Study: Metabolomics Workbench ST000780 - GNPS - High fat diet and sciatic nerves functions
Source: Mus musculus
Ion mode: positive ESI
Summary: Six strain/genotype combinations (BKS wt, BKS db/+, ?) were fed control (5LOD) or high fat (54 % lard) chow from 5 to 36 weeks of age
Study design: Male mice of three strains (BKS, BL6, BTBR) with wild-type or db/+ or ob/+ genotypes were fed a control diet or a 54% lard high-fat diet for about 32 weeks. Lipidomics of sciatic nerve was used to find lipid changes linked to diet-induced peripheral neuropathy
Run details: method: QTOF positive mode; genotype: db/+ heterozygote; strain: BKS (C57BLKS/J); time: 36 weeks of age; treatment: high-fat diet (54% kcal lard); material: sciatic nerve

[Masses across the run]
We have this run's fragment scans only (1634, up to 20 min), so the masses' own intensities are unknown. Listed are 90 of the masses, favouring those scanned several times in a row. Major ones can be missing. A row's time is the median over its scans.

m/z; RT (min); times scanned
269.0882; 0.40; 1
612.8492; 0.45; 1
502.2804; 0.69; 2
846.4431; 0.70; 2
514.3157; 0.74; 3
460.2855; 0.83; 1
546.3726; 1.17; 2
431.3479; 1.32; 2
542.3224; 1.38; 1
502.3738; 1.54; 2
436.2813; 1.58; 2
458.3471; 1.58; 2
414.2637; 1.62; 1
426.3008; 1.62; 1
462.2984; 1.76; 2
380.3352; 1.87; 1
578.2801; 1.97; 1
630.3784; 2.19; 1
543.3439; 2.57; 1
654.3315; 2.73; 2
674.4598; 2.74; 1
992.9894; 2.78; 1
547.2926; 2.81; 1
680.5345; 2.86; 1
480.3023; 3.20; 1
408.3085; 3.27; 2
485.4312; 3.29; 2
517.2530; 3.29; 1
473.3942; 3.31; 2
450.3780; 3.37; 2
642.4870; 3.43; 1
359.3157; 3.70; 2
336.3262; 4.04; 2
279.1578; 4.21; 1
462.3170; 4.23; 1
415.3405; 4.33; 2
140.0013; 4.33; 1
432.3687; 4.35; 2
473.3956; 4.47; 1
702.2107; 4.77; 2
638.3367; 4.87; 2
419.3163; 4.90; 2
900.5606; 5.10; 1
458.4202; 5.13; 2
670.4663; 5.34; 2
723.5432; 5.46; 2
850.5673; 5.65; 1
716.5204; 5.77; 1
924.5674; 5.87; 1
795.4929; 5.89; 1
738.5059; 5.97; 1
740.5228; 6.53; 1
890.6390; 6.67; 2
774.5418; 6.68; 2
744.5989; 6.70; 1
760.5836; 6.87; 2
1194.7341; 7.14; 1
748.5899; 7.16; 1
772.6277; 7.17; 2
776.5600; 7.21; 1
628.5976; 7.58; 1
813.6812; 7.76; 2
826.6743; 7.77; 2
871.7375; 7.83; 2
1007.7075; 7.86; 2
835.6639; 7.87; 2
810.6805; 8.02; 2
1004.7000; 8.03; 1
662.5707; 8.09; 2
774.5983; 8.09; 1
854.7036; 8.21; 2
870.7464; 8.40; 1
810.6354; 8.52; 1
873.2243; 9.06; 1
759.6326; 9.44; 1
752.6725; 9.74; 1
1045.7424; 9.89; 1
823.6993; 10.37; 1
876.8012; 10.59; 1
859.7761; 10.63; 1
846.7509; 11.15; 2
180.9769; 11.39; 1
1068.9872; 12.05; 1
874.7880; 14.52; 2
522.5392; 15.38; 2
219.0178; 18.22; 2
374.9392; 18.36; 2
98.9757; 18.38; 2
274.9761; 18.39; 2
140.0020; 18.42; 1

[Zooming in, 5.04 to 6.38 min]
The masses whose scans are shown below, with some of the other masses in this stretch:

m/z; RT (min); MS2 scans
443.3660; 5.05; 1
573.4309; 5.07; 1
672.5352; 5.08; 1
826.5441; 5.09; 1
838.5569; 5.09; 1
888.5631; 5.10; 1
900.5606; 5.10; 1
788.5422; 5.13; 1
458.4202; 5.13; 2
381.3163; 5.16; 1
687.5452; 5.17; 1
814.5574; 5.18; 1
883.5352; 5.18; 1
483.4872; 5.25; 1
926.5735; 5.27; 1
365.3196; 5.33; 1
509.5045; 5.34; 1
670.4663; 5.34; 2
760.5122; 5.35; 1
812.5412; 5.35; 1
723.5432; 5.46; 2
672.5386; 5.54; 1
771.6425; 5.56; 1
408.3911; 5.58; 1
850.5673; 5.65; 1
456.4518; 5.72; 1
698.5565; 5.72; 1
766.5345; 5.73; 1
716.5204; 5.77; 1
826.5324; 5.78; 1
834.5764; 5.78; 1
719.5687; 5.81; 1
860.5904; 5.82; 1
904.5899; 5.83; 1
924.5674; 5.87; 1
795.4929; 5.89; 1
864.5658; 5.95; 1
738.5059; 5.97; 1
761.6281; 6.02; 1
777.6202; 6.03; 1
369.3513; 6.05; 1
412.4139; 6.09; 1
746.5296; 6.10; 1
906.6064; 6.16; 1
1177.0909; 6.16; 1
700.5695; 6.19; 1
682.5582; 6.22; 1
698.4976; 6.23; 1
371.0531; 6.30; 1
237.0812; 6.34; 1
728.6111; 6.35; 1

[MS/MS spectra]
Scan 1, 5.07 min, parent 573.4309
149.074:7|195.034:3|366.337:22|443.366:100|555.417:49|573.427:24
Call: Likely formula C31H60N2O5S ([M+H]+, ion C31H61N2O5S+). Likely class: Fatty Acyls.
Chance of each structure for C31H60N2O5S [M+H]+: CCCCCCCCCCCCCCCCCCCC(=O)SCCNC(=O)CCNC(=O)C(O)C(C)(C)CO (in silico): 0.21; something else: 0.79
Peaks: 573.427 C31H61N2O5S+ precursor; 555.417 C31H59N2O4S+ (loss of H2O); 366.337 C23H44NO2+; 149.074 C5H13N2OS+

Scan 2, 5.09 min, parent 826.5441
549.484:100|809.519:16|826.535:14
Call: phosphatidylinositol; PI 32:1; C41H77O13P; [M+NH4]+.
Peaks: 809.519 C41H78O13P+ (loss of NH3)

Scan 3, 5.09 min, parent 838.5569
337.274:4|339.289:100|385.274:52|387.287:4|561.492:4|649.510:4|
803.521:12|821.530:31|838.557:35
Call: Ion formula probably C46H81NO10P+.
Peaks: 838.557 C46H81NO10P+ precursor; 821.530 C46H78O10P+ (loss of NH3); 803.521 C46H76O9P+ (loss of H2O + NH3); 339.289 C21H39O3+

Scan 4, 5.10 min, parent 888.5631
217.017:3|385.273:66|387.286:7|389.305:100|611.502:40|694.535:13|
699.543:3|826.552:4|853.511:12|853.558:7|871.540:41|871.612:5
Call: phosphatidylinositol; PI 37:5; C46H79O13P; [M+NH4]+. Sum composition; the individual chains are not resolved.
Peaks: 694.535 C44H73NO3P+; 389.305 C25H41O3+

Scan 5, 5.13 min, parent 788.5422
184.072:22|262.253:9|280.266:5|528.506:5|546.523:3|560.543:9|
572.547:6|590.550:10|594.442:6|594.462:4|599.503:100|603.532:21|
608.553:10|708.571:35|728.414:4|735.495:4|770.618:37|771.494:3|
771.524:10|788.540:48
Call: Precursor ion composition C42H79NO10P+; no structure assigned.
Peaks: 788.540 C42H79NO10P+ precursor; 599.503 C39H67O4+; 590.550 C38H72NO3+; 560.543 C37H70NO2+; 262.253 C18H32N+

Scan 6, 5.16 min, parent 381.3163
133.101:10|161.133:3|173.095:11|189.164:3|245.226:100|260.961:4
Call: Low-mass fragments fit 133.101 C10H13+. Candidate ion formulas, none certain: C27H41O+, score 0.34.

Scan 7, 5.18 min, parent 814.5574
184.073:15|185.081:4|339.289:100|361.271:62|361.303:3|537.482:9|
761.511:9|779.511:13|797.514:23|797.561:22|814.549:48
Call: Composition C44H81NO10P+; not identified further. Likely class: Glycerophospholipids.
Peaks: 797.561 C44H80NO9P+•; 761.511 C44H74O8P+ (loss of 2 H2O + NH3); 339.289 C21H39O3+; 185.081 C9H13O4+; 184.073 C5H15NO4P+

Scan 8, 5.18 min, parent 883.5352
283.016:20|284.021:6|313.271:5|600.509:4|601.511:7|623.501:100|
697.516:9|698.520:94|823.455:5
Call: Likely formula C47H79O13P ([M+H]+, ion C47H80O13P+).
Peaks: 697.516 C40H74O7P+; 283.016 C15H8O4P+

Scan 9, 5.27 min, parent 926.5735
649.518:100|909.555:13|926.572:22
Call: phosphatidylinositol; PI 40:7; C49H81O13P; [M+NH4]+.
Peaks: 926.572 C49H85NO13P+ precursor; 909.555 C49H82O13P+ (loss of NH3)

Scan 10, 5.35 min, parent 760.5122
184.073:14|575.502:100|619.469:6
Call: [M+H]+ of PS 34:2, C40H74NO10P.
Peaks: 619.469 C34H68O7P+; 575.502 C37H67O4+; 184.073 C5H15NO4P+

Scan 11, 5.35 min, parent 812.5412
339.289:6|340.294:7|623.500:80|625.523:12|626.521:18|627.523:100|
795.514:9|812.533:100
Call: Formula only (level 4): ion C44H79NO10P+; adduct uncertain.
Peaks: 795.514 C44H76O10P+ (loss of NH3); 625.523 C41H69O4+; 339.289 C21H39O3+

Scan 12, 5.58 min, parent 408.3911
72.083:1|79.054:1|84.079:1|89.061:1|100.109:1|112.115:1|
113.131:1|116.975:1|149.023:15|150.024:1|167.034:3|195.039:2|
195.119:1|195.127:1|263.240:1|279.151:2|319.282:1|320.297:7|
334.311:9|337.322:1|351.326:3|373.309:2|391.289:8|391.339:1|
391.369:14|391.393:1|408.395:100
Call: Low-mass fragments fit 89.061 C4H9O2+, 79.054 C6H7+.

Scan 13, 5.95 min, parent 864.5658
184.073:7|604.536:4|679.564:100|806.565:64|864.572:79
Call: Ion formula probably C48H81NO10P+. What was isolated is the M+2 isotope of that ion.

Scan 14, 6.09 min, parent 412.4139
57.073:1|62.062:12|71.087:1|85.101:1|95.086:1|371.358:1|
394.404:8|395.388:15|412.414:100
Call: Likely NAE 24:0, CCCCCCCCCCCCCCCCCCCCCCCC(=O)NCCO or a close isomer (C26H53NO2, [M+H]+). Likely class: Organonitrogen compounds.
Peaks: 412.414 C26H54NO2+ precursor; 395.388 C26H51O2+ (loss of NH3); 394.404 C26H52NO+ (loss of H2O); 85.101 C6H13+

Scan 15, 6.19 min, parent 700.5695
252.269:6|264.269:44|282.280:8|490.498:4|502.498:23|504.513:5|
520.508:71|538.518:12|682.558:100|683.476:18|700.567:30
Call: [M+H]+ of HexCer 18:1;O2/16:0, C40H77NO8 (rule-based lipid annotation).
Peaks: 700.567 C40H78NO8+ precursor; 538.518 C34H68NO3+; 520.508 C34H66NO2+; 504.513 C34H66NO+; 502.498 C34H64NO+; 490.498 C33H64NO+; 282.280 C18H36NO+; 264.269 C18H34N+; 252.269 C17H34N+

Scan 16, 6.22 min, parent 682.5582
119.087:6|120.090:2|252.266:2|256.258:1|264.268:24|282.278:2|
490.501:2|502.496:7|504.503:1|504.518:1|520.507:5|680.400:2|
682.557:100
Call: Comes out with scan 15, and the two masses fit one molecule, C40H77NO8, as [M+H]+ there and [M+H-H2O]+ here. Going by this scan only: Neutral losses: C6H10O5 to 520.507, C6H12O6 to 502.496.

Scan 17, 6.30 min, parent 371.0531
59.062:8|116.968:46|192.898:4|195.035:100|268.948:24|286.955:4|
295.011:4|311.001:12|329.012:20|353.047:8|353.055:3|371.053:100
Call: Reads as metal adduct ion.

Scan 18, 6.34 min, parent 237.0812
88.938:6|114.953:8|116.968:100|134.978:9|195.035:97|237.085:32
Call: Reads as inorganic or metal-containing ion.

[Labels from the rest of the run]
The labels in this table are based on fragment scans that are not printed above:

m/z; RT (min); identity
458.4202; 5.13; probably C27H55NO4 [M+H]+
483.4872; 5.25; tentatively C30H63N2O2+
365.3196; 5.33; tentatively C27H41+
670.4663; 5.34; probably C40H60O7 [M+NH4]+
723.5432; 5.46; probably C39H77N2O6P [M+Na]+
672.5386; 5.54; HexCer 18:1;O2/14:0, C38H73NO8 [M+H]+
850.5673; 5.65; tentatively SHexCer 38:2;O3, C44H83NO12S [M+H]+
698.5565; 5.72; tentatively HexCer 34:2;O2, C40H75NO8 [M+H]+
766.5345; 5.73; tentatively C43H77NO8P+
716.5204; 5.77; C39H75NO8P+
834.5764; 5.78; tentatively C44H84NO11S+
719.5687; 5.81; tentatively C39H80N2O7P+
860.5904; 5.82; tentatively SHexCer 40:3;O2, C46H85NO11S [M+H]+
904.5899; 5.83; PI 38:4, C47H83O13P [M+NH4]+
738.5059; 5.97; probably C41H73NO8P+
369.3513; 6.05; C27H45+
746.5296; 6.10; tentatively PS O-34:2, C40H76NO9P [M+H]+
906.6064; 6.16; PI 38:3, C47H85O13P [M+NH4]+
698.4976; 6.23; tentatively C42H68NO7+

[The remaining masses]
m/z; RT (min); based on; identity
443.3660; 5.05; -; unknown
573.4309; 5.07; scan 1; probably C31H60N2O5S [M+H]+
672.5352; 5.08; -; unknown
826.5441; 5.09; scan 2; PI 32:1, C41H77O13P [M+NH4]+
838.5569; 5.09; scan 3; tentatively C46H81NO10P+
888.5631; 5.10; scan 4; PI 37:5, C46H79O13P [M+NH4]+
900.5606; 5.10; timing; probably [M+NH4]+ of the molecule that gives 883.5352 (C47H79O13P)
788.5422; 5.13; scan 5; C42H79NO10P+
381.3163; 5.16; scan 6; unknown
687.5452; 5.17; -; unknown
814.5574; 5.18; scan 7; C44H81NO10P+
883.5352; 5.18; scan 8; probably C47H79O13P [M+H]+
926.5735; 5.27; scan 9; PI 40:7, C49H81O13P [M+NH4]+
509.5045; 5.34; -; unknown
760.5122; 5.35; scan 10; PS 34:2, C40H74NO10P [M+H]+
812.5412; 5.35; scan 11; C44H79NO10P+
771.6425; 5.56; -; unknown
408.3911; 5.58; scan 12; unknown
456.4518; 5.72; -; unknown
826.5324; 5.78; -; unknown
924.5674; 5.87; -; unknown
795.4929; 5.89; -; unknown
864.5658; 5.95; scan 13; perhaps an isotope peak of C48H81NO10P+
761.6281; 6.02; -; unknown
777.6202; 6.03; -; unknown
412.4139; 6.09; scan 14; likely NAE 24:0 or an isomer, C26H53NO2 [M+H]+
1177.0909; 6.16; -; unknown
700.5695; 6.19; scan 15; HexCer 18:1;O2/16:0, C40H77NO8 [M+H]+
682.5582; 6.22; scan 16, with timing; probably [M+H-H2O]+ of the molecule that gives 700.5695 (HexCer 18:1;O2/16:0)
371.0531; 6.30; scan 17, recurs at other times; probably a metal adduct ion (perhaps background, or a peak's tail)
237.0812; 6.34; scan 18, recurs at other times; probably an inorganic or metal-containing ion (perhaps background, or a peak's tail)
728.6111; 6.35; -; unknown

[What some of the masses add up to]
- At 5.18 min, 2 masses probably come from one molecule, C47H79O13P: 883.5352 [M+H]+ and 900.5606 [M+NH4]+.
- At 6.19 min, 2 masses probably come from one molecule, HexCer 18:1;O2/16:0 (C40H77NO8): 700.5695 [M+H]+ and 682.5582 [M+H-H2O]+.